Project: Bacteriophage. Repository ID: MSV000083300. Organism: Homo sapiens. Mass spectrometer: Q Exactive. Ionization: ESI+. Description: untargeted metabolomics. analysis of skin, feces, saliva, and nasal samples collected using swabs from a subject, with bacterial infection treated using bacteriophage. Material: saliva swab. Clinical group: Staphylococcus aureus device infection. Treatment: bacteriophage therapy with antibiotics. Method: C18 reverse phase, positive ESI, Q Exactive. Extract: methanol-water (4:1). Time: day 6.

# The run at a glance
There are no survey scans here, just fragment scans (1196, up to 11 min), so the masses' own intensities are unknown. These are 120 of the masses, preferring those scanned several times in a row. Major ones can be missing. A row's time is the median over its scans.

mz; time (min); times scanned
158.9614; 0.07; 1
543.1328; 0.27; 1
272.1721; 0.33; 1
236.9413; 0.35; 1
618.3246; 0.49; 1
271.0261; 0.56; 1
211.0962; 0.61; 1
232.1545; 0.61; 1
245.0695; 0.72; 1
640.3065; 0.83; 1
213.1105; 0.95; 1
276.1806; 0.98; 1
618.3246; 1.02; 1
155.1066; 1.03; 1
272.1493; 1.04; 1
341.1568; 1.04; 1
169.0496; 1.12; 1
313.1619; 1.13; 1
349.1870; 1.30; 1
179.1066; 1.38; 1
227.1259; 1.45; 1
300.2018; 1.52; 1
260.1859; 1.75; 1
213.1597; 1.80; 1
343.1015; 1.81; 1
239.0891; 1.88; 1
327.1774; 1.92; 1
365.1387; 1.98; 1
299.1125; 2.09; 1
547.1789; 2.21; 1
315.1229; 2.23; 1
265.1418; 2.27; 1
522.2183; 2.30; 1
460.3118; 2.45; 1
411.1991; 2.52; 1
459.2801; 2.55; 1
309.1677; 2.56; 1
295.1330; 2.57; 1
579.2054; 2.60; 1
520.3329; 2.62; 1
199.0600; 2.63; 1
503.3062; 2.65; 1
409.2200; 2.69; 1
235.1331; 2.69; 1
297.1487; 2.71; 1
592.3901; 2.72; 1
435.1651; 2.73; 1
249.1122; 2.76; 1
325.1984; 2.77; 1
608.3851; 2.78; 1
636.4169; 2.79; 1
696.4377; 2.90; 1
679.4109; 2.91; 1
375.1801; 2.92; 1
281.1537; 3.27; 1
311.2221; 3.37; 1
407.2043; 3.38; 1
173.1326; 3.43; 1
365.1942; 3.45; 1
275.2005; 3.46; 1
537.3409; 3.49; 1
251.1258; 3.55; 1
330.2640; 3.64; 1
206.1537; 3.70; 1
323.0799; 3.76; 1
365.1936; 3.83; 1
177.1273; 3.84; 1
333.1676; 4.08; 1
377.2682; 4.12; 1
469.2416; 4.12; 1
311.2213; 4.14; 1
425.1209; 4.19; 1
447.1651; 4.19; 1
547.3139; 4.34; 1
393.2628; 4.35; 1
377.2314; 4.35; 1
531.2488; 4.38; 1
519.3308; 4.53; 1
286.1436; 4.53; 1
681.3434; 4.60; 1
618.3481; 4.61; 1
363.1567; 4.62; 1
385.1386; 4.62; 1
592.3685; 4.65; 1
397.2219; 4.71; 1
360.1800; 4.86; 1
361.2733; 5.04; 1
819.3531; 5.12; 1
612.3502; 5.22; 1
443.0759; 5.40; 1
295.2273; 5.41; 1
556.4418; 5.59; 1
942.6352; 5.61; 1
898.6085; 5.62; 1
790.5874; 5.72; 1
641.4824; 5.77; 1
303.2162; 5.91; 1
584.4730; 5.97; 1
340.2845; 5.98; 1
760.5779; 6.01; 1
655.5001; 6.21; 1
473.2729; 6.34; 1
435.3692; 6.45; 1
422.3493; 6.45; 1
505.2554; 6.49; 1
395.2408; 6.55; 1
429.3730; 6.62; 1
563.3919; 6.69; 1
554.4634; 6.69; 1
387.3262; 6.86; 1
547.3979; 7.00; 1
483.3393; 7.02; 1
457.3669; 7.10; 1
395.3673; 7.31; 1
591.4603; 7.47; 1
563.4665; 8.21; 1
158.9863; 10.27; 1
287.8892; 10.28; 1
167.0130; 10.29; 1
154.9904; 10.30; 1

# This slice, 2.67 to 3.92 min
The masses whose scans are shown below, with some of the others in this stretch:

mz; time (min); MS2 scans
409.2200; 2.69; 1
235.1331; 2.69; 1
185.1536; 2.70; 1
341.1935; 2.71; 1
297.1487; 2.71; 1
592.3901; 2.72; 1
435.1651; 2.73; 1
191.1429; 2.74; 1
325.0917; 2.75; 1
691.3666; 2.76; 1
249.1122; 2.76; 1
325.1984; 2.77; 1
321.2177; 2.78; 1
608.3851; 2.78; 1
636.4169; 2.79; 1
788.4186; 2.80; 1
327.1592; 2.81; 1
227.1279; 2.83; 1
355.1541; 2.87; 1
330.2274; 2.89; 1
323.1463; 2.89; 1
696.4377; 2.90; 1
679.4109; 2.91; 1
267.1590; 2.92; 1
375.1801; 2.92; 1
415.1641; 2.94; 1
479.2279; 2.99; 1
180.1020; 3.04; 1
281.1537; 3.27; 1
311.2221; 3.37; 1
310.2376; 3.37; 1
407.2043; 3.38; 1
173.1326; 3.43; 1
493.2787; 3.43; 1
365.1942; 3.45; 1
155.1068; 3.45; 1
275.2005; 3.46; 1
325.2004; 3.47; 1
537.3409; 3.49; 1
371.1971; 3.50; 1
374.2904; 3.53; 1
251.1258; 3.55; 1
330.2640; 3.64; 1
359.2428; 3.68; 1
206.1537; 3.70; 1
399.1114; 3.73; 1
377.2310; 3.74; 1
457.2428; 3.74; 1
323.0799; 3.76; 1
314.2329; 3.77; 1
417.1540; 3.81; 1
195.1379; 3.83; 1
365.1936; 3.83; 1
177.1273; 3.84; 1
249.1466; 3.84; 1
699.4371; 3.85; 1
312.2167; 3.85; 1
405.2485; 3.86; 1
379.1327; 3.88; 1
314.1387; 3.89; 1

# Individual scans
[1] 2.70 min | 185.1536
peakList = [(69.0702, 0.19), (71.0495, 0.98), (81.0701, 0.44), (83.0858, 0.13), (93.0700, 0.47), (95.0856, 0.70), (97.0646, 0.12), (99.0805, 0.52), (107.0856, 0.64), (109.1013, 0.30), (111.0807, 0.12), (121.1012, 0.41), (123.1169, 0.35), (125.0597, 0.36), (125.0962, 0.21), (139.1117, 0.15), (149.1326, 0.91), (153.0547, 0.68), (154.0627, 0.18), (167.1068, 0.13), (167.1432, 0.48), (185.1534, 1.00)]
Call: Assigned product ions: 167.1432 C11H19O+, 149.1326 C11H17+, 107.0856 C8H11+, 99.0805 C6H11O+, 95.0856 C7H11+, 71.0495 C4H7O+. Ion C11H21O2+, likely [M+H]+ of C11H20O2; structure open.

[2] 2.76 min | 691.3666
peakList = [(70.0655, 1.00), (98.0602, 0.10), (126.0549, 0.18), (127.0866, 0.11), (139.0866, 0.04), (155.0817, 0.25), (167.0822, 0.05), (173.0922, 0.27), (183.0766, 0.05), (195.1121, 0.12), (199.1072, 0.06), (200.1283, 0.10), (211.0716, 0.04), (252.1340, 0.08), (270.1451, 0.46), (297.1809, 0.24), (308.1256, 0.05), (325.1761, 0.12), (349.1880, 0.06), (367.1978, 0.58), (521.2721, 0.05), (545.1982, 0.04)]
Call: Fragments with one fitting formula: 173.0922 C7H13N2O3+, 155.0817 C7H11N2O2+, 127.0866 C6H11N2O+, 126.0549 C6H8NO2+, 70.0655 C4H8N+.

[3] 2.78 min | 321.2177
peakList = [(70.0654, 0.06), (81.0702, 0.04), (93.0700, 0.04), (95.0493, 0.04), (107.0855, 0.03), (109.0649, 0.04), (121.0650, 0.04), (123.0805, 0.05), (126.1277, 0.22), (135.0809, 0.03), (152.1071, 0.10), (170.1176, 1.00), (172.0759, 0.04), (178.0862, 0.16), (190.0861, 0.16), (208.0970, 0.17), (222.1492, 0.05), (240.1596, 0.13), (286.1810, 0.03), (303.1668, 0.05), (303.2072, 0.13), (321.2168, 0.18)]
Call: Assigned product ions: 303.2072 C18H27N2O2+, 208.0970 C11H14NO3+, 190.0861 C11H12NO2+, 178.0862 C10H12NO2+, 170.1176 C9H16NO2+, 126.1277 C8H16N+. Tentative composition C18H29N2O3+.

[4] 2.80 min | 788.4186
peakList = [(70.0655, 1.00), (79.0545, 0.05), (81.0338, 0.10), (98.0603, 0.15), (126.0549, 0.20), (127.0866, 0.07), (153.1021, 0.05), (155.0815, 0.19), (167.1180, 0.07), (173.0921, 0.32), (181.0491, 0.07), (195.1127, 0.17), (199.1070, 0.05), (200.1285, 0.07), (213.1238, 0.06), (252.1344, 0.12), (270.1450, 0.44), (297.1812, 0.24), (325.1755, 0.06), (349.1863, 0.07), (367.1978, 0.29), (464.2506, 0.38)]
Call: Fragments with one fitting formula: 173.0921 C7H13N2O3+, 155.0815 C7H11N2O2+, 126.0549 C6H8NO2+, 98.0603 C5H8NO+, 70.0655 C4H8N+.

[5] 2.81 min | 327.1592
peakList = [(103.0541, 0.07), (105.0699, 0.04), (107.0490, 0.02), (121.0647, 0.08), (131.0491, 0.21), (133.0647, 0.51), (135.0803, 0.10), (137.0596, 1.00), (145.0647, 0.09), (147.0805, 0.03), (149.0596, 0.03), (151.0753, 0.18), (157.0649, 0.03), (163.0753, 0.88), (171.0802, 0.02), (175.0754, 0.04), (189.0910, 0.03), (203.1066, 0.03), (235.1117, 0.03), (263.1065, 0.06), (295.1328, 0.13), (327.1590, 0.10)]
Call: Fragments: 163.0753 C10H11O2+, 137.0596 C8H9O2+, 133.0647 C9H9O+, 131.0491 C9H7O+. Ion formula C20H23O4+; adduct and structure open.

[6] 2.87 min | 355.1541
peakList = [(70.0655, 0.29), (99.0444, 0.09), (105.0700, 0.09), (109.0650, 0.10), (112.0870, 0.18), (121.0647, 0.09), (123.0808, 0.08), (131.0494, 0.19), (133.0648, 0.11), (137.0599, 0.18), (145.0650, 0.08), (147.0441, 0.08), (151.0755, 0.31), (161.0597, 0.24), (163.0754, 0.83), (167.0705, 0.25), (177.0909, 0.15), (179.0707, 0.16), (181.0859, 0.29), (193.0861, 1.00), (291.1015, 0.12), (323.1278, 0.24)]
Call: Fragment formulas: 193.0861 C11H13O3+, 181.0859 C10H13O3+, 163.0754 C10H11O2+, 151.0755 C9H11O2+. Level 4: C21H23O5+.

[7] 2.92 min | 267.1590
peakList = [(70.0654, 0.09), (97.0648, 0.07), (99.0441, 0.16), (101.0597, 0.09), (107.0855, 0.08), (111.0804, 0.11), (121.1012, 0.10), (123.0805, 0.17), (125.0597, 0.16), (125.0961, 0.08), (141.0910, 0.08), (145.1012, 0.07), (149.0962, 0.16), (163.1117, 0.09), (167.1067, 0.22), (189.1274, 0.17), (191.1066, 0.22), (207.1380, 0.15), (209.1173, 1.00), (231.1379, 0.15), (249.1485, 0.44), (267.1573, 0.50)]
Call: Peaks explained: 249.1485 C15H21O3+, 209.1173 C12H17O3+. Ion formula C15H23O4+; adduct and structure open.

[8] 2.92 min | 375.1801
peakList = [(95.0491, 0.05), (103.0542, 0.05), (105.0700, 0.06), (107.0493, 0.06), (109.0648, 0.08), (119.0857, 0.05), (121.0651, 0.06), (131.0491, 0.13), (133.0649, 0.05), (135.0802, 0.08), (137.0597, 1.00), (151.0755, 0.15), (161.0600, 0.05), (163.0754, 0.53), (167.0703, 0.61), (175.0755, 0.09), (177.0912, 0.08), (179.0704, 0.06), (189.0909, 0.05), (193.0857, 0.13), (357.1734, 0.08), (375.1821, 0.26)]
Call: Assigned ions: 167.0703 C9H11O3+, 163.0754 C10H11O2+, 137.0597 C8H9O2+. Ion formula C21H27O6+; adduct and structure open.
Possible structures (probability):
  COc1cc(CC(CO)C(CO)Cc2cc(OC)c(O)c(OC)c2)ccc1O as [M+H-H2O]+ (18%)
  COc1cc(CC2COCC2Cc2cc(OC)c(O)c(OC)c2)ccc1O as [M+H]+ (in silico) (4%)
  something else (78%)

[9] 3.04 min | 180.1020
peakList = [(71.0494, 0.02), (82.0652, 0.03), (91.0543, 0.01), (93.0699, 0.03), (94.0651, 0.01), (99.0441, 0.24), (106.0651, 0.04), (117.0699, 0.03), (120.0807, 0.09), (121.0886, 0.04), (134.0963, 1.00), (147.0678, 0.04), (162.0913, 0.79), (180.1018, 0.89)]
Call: Fragments: 162.0913 C10H12NO+, 134.0963 C9H12N+, 120.0807 C8H10N+, 99.0441 C5H7O2+. Ion C10H14NO2+, likely [M+H]+ of C10H13NO2; structure open.

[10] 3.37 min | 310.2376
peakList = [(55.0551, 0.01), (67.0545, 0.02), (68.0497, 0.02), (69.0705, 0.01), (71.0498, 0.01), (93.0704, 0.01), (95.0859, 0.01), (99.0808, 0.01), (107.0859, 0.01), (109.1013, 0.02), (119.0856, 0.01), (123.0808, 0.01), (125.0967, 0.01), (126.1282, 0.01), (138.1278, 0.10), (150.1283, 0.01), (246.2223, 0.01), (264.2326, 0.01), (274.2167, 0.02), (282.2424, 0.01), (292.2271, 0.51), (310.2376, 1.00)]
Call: Fragment formulas: 292.2271 C18H30NO2+, 138.1278 C9H16N+. Ion formula C18H32NO3+; adduct and structure open.

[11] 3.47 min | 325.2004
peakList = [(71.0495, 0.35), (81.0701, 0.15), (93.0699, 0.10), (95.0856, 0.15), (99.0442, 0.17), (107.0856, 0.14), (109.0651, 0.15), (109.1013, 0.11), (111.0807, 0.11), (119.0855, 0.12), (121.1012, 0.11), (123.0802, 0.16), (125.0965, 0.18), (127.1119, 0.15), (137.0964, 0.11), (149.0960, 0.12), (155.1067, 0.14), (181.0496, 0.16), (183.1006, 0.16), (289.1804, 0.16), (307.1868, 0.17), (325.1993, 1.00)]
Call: Fragments: 125.0965 C8H13O+, 99.0442 C5H7O2+, 71.0495 C4H7O+. Ion formula C18H29O5+; adduct and structure open.

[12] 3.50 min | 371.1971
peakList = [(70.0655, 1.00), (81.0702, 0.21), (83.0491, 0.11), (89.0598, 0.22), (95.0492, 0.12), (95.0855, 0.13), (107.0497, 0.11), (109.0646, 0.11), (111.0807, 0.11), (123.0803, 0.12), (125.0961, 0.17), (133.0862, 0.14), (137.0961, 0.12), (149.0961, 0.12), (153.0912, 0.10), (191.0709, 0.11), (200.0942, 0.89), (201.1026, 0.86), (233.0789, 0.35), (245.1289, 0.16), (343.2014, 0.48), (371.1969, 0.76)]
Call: Neutral losses: CO to 343.2014. Fragment formulas: 343.2014 C20H27N2O3+, 201.1026 C12H13N2O+, 81.0702 C6H9+, 70.0655 C4H8N+. Tentative composition C21H27N2O4+.

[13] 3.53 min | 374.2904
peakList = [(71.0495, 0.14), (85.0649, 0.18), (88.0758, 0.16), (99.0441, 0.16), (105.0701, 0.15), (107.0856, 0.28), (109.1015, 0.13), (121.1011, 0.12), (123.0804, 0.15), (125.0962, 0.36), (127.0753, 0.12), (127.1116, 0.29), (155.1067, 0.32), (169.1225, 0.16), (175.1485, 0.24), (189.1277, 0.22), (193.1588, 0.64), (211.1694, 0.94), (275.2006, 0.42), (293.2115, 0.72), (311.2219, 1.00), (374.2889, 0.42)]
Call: Precursor ion composition C20H40NO5+; no structure assigned.

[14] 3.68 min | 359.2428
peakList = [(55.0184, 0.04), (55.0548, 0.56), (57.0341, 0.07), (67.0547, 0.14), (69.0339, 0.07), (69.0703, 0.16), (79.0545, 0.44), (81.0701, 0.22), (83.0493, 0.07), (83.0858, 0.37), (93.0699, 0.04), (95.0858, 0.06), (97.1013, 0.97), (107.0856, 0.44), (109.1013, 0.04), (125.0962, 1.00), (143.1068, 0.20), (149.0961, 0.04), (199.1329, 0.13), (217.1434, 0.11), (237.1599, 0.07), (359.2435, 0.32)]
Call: Assigned product ions: 125.0962 C8H13O+, 97.1013 C7H13+, 55.0548 C4H7+. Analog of Bonactin (CCC(O)CC1CCC(C(C)C(=O)OC(C)CC2CCC(C(C)C(=O)O)O2)O1); mass difference -42.0106, -C2H2O. Formula C19H34O6, [M+H]+. The link is tentative.

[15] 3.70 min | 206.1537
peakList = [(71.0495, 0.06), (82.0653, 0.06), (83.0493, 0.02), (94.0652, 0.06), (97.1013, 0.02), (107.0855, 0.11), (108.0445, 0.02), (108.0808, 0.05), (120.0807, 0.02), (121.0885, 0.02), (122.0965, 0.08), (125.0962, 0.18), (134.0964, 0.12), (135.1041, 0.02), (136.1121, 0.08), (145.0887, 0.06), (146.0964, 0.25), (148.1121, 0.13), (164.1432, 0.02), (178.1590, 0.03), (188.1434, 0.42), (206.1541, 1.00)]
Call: Assigned product ions: 188.1434 C13H18N+, 148.1121 C10H14N+, 146.0964 C10H12N+, 125.0962 C8H13O+. Ion formula C13H20NO+; adduct and structure open.

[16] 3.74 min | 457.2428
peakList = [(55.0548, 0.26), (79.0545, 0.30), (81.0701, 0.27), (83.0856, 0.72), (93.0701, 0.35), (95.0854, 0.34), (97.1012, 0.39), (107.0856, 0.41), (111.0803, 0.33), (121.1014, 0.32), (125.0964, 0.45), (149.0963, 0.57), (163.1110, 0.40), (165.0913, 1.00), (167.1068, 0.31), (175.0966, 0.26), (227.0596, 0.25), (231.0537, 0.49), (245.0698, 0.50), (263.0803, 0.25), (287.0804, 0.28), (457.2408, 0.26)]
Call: Fragments with one fitting formula: 165.0913 C10H13O2+, 149.0963 C10H13O+, 125.0964 C8H13O+, 107.0856 C8H11+, 83.0856 C6H11+.

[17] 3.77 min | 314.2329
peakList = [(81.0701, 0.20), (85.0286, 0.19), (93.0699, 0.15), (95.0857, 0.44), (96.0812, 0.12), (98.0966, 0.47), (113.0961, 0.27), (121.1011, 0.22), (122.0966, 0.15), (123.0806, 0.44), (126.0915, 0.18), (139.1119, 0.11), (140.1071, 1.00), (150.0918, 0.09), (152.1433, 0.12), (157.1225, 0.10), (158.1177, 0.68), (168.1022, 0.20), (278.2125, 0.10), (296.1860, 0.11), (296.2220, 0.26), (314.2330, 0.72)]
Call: Assigned product ions: 158.1177 C8H16NO2+, 140.1071 C8H14NO+. Ion formula C17H32NO4+; adduct and structure open.

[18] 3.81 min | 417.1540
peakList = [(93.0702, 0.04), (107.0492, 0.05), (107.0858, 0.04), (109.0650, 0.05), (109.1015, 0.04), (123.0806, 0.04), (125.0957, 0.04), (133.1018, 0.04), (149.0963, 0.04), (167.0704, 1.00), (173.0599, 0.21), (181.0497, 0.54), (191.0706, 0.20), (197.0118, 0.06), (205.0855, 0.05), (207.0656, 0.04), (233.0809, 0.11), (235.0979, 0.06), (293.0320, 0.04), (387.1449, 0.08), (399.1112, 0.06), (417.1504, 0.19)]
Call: Assigned ions: 181.0497 C9H9O4+, 173.0599 C11H9O2+, 167.0704 C9H11O3+. Tentative composition C22H25O8+.
Possible structures for C22H26O9 [M+H-H2O]+ (probability):
  Ciwujiatone, COc1cc(C(=O)C2COC(c3cc(OC)c(O)c(OC)c3)C2CO)cc(OC)c1O (20%)
  something else (80%)

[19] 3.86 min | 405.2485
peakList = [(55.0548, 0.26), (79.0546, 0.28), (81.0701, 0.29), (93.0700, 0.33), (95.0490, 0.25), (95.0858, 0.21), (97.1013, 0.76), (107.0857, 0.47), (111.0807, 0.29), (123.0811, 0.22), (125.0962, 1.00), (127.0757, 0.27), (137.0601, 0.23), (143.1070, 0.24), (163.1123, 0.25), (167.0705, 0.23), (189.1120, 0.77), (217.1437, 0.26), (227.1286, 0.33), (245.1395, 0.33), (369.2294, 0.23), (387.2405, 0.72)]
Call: Fragment formulas: 189.1120 C9H17O4+, 125.0962 C8H13O+, 97.1013 C7H13+. Ion C20H37O8+; neutral C20H36O8, RDBE 3; structure open.

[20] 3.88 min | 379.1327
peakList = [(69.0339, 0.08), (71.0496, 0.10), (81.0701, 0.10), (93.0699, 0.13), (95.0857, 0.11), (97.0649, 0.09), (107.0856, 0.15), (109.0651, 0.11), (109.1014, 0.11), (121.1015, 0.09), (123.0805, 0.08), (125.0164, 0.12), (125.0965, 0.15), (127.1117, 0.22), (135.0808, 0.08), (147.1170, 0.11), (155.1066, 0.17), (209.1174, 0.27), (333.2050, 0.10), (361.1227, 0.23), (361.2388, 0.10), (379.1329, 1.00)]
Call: Neutral losses: H2O to 361.1227. Ion C18H23N2O5S+, likely [M+H]+ of C18H22N2O5S; structure open. This scan alone may not settle the call.

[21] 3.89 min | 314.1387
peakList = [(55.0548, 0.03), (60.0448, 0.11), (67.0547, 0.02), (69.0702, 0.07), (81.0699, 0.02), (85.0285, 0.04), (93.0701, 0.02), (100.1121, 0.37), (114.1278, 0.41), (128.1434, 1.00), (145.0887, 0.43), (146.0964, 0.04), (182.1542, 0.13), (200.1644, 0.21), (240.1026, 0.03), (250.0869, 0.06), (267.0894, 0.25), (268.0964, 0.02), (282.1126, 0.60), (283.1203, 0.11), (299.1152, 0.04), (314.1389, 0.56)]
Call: Neutral losses: CH4O to 282.1126. Peaks explained: 282.1126 C17H16NO3+, 100.1121 C6H14N+. Ion formula C18H20NO4+; adduct and structure open.

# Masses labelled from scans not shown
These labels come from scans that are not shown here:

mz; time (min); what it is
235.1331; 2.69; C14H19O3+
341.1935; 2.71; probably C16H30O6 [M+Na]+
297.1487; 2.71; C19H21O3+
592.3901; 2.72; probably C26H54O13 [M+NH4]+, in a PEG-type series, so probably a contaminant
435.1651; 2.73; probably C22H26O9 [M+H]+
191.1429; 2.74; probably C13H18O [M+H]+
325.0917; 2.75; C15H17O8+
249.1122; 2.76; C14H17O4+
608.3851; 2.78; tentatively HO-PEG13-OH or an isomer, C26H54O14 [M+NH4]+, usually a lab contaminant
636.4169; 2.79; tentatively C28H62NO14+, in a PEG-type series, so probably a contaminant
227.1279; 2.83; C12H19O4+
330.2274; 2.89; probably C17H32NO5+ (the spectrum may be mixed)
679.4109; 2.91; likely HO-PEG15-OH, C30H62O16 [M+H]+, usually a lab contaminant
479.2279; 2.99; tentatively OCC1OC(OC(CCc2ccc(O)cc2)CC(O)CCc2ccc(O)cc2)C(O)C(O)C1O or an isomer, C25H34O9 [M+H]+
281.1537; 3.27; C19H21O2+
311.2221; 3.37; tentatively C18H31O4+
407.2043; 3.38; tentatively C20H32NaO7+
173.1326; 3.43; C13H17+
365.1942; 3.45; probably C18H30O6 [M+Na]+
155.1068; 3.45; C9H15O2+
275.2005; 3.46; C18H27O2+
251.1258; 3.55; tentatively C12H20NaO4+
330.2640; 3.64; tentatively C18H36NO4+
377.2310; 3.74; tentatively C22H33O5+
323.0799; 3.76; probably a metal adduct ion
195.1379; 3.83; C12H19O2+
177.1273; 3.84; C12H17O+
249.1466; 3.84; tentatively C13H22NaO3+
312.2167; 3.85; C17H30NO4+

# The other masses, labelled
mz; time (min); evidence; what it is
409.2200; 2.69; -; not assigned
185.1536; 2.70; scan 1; probably C11H20O2 [M+H]+
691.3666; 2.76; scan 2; not assigned
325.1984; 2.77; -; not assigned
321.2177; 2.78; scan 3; tentatively C18H29N2O3+
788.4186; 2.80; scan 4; not assigned
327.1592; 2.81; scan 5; C20H23O4+
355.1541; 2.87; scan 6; C21H23O5+
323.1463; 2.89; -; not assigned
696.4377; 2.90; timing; probably [M+NH4]+ of the molecule that gives 679.4109 (likely HO-PEG15-OH), usually a lab contaminant
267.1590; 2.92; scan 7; C15H23O4+
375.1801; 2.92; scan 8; C21H27O6+
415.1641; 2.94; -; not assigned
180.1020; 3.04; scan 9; probably C10H13NO2 [M+H]+
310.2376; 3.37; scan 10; C18H32NO3+
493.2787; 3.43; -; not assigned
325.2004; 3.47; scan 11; C18H29O5+
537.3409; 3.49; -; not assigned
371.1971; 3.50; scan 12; tentatively C21H27N2O4+
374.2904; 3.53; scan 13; C20H40NO5+
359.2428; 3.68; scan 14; probably C19H34O6 [M+H]+
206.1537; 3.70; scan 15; C13H20NO+
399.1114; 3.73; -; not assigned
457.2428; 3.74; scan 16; not assigned
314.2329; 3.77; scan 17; C17H32NO4+
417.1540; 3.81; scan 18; tentatively C22H25O8+
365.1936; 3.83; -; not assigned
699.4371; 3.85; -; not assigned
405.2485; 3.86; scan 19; C20H37O8+
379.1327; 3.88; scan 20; probably C18H22N2O5S [M+H]+
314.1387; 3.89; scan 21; C18H20NO4+

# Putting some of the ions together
- At 2.91 min, 2 masses probably come from one molecule, likely HO-PEG15-OH (C30H62O16), usually a lab contaminant: 679.4109 [M+H]+ and 696.4377 [M+NH4]+.